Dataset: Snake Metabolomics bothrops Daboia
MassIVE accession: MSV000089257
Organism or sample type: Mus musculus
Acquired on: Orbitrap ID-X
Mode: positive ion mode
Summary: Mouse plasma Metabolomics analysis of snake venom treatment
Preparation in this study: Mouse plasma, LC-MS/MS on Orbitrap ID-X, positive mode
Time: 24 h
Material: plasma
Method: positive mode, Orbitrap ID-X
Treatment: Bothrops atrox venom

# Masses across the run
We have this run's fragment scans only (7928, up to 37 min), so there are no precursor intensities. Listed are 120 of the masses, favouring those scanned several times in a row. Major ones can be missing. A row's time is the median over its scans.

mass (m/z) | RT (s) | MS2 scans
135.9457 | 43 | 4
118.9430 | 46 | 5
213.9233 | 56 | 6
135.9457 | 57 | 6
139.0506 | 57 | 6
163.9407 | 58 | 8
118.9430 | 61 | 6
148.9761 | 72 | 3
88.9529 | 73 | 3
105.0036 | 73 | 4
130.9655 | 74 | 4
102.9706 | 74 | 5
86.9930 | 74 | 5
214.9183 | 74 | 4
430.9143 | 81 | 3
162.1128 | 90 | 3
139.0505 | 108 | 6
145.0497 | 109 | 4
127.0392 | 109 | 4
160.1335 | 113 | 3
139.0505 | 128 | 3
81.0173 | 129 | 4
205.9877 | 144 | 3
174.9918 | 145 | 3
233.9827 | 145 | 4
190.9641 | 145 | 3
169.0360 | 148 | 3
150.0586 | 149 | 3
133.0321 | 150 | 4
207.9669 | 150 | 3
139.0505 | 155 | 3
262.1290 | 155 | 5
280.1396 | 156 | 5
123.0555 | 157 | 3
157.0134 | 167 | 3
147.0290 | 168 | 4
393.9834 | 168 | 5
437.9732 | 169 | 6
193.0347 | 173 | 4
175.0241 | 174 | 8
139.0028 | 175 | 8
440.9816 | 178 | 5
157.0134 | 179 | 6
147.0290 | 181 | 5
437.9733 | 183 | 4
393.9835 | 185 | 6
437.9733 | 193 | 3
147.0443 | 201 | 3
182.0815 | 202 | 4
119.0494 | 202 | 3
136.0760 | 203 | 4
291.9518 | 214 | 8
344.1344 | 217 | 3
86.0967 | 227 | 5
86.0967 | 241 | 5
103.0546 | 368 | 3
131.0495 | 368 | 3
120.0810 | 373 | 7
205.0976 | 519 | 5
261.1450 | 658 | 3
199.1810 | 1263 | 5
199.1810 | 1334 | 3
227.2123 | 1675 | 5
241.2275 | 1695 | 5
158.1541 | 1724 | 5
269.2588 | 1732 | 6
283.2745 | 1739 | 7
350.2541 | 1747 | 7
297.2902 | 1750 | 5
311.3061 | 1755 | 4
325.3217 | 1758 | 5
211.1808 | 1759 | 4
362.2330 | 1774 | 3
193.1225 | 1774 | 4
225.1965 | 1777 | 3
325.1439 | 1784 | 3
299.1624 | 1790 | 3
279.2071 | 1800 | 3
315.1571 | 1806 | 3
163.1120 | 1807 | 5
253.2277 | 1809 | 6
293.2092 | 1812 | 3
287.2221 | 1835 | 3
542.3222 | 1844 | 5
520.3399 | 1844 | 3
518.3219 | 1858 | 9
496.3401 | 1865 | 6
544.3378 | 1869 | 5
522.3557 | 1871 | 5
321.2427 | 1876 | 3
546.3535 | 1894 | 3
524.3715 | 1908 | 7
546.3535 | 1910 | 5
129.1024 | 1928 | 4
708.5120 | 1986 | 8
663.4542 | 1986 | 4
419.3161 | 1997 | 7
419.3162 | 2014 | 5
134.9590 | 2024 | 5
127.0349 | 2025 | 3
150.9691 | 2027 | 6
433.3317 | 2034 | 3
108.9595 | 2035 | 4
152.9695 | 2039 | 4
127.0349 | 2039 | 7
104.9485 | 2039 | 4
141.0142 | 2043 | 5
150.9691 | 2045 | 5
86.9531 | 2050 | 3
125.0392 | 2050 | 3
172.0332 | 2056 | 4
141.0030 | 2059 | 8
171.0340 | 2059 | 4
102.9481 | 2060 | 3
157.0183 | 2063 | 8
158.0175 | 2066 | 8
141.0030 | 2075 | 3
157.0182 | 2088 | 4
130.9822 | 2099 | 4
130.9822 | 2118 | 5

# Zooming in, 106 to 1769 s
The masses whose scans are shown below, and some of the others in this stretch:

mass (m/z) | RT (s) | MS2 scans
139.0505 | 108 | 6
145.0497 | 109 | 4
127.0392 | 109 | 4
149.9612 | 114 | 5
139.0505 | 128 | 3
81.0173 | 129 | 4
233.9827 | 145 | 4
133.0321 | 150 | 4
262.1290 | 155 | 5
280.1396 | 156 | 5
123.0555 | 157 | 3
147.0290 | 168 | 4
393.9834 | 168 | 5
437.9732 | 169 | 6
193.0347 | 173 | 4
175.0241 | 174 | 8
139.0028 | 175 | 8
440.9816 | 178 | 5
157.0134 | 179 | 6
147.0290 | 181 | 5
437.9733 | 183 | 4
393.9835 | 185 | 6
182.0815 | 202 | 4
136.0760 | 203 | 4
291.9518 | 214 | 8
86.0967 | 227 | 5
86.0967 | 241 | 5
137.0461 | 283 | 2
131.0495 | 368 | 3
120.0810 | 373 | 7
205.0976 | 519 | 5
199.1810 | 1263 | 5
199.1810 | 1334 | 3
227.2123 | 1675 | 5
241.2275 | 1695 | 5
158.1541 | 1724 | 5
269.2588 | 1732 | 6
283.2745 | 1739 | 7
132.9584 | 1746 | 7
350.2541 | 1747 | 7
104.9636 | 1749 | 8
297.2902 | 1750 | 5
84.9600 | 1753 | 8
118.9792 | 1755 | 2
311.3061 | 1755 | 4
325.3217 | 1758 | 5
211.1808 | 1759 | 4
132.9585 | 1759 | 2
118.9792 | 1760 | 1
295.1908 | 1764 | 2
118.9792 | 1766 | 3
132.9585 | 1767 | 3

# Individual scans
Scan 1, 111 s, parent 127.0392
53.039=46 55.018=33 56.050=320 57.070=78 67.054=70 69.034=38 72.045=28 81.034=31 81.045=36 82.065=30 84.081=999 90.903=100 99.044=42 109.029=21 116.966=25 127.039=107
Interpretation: No annotation.

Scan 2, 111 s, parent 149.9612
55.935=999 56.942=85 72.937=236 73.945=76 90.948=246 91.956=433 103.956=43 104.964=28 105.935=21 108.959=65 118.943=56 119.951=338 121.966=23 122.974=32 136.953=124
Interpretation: Reads as inorganic or metal-containing ion.

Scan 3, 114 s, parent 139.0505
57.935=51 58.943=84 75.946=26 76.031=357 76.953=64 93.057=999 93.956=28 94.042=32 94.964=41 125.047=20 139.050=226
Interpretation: Likely formula C6H6N2O2 ([M+H]+, ion C6H7N2O2+).

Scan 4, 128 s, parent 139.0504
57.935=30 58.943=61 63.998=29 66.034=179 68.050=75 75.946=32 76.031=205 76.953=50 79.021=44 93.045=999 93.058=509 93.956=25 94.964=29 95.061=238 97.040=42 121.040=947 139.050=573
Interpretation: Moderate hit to Urocanic acid, O=C(O)C=Cc1cnc[nH]1; C6H6N2O2 as [M+H]+. The formula is firmer than the structure. Belongs to Organoheterocyclic compounds > Azoles.
Assigned peaks: 66.034 = C4H4N+ (loss of C2H3NO2) | 68.050 = C4H6N+ (loss of C2HNO2) | 93.045 = C5H5N2+ (loss of CH2O2) | 95.061 = C5H7N2+ (loss of CO2) | 97.040 = C4H5N2O+ (loss of C2H2O) | 121.040 = C6H5N2O+ (loss of H2O) | 139.050 = precursor

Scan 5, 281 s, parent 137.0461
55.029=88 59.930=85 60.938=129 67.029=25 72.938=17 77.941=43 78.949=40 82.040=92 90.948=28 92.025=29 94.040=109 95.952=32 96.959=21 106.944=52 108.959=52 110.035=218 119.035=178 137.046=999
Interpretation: [M+H]+ of C5H4N4O, probably Hypoxanthine, Oc1ncnc2nc[nH]c12. Class: Imidazopyrimidines.
Candidates for C5H4N4O [M+H]+, with the chance of each: Hypoxanthine, Oc1ncnc2nc[nH]c12 0.71 | Allopurinol, Oc1ncnc2n[nH]cc12 0.07 | 2-Hydroxypurine, O=c1ncc2[nH]cnc2[nH]1 0.03 | 3,4-dihydroimidazo[4,5-b]pyrazin-5-one, O=c1cnc2nc[nH]c2[nH]1 0.03 | something else 0.16
Assigned peaks: 55.029 = C2H3N2+ (loss of C3H2N2O) | 67.029 = C3H3N2+ (loss of C2H2N2O) | 82.040 = C3H4N3+ (loss of C2HNO) | 92.025 = C4H2N3+ (loss of CH3NO) | 94.040 = C4H4N3+ (loss of HNCO) | 110.035 = C4H4N3O+ (loss of HCN) | 119.035 = C5H3N4+ (loss of H2O) | 137.046 = precursor

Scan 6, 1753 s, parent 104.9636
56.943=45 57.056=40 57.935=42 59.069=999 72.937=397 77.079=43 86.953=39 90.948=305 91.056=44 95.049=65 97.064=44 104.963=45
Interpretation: Precursor loses CH4O to 72.937.

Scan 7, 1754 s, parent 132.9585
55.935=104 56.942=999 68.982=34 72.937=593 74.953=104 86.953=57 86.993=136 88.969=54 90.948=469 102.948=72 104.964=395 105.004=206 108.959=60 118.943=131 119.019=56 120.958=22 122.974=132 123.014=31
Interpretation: Reads as inorganic or metal-containing ion.

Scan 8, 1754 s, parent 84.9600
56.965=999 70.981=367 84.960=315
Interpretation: Likely calcium adduct ion: CaCHO2+.

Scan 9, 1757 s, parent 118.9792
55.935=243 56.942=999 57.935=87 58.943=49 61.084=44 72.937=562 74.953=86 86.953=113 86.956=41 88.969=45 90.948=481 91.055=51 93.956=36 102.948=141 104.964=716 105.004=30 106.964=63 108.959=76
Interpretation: Reads as inorganic or metal-containing ion.

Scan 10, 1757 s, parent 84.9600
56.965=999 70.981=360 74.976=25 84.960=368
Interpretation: Reads as inorganic or metal-containing ion.

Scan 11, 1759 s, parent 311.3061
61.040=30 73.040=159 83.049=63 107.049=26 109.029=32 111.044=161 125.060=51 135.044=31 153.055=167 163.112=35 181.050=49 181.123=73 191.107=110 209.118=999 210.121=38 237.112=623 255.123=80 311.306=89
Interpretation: Composition C19H39N2O+; not identified further. This scan alone may not settle the call. Some main peaks are unassigned, so the spectrum may be mixed.

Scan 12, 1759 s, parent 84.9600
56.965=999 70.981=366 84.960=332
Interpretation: Likely calcium adduct ion: CaCHO2+. This scan alone may not settle the call.

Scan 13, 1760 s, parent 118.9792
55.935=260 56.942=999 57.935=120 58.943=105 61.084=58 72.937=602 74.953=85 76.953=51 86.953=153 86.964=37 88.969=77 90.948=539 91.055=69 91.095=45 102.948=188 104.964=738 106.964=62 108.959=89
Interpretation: Reads as inorganic or metal-containing ion.

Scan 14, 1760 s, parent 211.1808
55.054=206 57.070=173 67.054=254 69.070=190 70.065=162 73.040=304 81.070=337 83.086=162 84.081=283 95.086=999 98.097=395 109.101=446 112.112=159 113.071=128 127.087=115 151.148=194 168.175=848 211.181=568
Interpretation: Likely formula C12H22N2O ([M+H]+, ion C12H23N2O+).
Assigned peaks: 55.054 = C4H7+ | 57.070 = C4H9+ | 67.054 = C5H7+ | 69.070 = C5H9+ | 70.065 = C4H8N+ | 73.040 = C2H5N2O+ | 81.070 = C6H9+ | 83.086 = C6H11+ | 84.081 = C5H10N+ | 95.086 = C7H11+ | 98.097 = C6H12N+ | 109.101 = C8H13+ | 112.112 = C7H14N+ (loss of C5H9NO) | 113.071 = C5H9N2O+ (loss of C7H14) | 127.087 = C6H11N2O+ (loss of C6H12) | 151.148 = C11H19+ (loss of CH4N2O) | 168.175 = C11H22N+ (loss of HNCO) | 211.181 = precursor

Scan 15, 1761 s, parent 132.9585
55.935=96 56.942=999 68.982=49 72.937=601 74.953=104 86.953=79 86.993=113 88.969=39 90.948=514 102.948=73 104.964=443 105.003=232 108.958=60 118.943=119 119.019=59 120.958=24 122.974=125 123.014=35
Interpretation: Reads as inorganic or metal-containing ion.

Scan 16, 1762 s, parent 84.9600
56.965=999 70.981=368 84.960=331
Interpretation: Likely calcium adduct ion: CaCHO2+. This scan alone may not settle the call.

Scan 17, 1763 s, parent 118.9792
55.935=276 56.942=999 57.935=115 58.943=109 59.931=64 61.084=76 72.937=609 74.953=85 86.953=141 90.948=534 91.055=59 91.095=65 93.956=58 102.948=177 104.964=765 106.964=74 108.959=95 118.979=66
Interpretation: Reads as inorganic or metal-containing ion.

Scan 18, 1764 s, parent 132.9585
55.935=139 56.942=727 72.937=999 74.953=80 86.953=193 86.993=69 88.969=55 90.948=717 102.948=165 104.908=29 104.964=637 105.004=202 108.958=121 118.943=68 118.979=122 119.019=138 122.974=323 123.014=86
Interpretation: Reads as inorganic or metal-containing ion.

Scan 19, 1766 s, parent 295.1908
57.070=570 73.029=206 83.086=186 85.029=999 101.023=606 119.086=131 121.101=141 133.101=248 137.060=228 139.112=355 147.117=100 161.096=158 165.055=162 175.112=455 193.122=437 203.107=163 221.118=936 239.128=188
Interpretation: Likely formula C17H26O4 ([M+H]+, ion C17H27O4+).
Assigned peaks: 57.070 = C4H9+ | 73.029 = C3H5O2+ | 83.086 = C6H11+ | 85.029 = C4H5O2+ | 101.023 = C4H5O3+ | 119.086 = C9H11+ | 121.101 = C9H13+ | 133.101 = C10H13+ | 137.060 = C8H9O2+ | 139.112 = C9H15O+ | 147.117 = C11H15+ | 161.096 = C11H13O+ | 165.055 = C9H9O3+ | 175.112 = C12H15O+ | 193.122 = C12H17O2+ | 221.118 = C13H17O3+ (loss of C4H10O) | 239.128 = C13H19O4+ (loss of C4H8)

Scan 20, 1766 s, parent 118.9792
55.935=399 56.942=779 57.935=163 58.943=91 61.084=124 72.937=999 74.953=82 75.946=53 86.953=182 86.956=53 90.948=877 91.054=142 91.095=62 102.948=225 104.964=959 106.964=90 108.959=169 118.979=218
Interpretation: Reads as inorganic or metal-containing ion.

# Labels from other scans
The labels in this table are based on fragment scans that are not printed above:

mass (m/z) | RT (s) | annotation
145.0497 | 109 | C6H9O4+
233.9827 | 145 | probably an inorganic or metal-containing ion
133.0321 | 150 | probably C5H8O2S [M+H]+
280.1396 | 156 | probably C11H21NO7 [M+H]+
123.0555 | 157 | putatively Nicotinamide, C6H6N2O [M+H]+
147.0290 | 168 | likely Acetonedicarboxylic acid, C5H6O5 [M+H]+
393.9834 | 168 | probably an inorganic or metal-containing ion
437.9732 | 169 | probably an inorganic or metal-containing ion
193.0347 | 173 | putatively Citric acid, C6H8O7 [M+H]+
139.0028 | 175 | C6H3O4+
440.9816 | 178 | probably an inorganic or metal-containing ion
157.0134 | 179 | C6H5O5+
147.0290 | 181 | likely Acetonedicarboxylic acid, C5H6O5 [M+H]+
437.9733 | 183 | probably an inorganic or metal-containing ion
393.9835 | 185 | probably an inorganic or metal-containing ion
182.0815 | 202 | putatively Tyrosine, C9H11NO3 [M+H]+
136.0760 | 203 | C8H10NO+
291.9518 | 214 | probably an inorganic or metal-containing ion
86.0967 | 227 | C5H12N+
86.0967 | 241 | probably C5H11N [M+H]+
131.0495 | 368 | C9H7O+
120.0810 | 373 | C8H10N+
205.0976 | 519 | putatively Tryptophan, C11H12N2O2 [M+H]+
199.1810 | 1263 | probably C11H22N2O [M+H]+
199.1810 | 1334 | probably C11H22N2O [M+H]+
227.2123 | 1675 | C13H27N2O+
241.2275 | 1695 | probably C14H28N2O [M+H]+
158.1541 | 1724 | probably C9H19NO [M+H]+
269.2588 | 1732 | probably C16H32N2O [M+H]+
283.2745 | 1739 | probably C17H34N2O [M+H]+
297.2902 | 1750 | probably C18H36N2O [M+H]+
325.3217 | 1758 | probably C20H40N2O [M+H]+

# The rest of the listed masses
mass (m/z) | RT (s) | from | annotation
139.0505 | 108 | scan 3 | probably C6H6N2O2 [M+H]+
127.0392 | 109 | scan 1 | unknown
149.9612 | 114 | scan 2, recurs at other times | probably an inorganic or metal-containing ion (perhaps background, or a peak's tail)
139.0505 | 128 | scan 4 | tentatively Urocanic acid or an isomer, C6H6N2O2 [M+H]+
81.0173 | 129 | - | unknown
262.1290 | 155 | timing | probably [M+H-H2O]+ of the molecule that gives 280.1396 (C11H21NO7)
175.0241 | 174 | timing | probably [M+H-H2O]+ of the molecule that gives 193.0347 (putatively Citric acid)
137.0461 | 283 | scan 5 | likely Hypoxanthine, C5H4N4O [M+H]+
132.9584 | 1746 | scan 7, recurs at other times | probably an inorganic or metal-containing ion (perhaps background, or a peak's tail)
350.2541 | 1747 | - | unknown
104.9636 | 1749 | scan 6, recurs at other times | unknown (perhaps background, or a peak's tail)
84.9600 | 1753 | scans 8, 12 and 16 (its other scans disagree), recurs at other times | probably a calcium adduct ion (perhaps background, or a peak's tail)
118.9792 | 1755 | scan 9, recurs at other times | probably an inorganic or metal-containing ion (perhaps background, or a peak's tail)
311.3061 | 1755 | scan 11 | probably C19H39N2O+ (the spectrum may be mixed)
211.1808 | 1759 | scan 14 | probably C12H22N2O [M+H]+
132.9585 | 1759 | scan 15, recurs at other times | probably an inorganic or metal-containing ion (perhaps background, or a peak's tail)
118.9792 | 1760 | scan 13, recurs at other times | probably an inorganic or metal-containing ion (perhaps background, or a peak's tail)
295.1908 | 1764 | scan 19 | probably C17H26O4 [M+H]+
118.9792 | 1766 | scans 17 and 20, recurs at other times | probably an inorganic or metal-containing ion (perhaps background, or a peak's tail)
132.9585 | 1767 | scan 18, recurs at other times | probably an inorganic or metal-containing ion (perhaps background, or a peak's tail)

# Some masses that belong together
- At 156 s, 2 masses probably come from one molecule, C11H21NO7: 280.1396 [M+H]+ and 262.1290 [M+H-H2O]+.
- At 173 s, 2 masses probably come from one molecule, putatively Citric acid (C6H8O7): 193.0347 [M+H]+ and 175.0241 [M+H-H2O]+.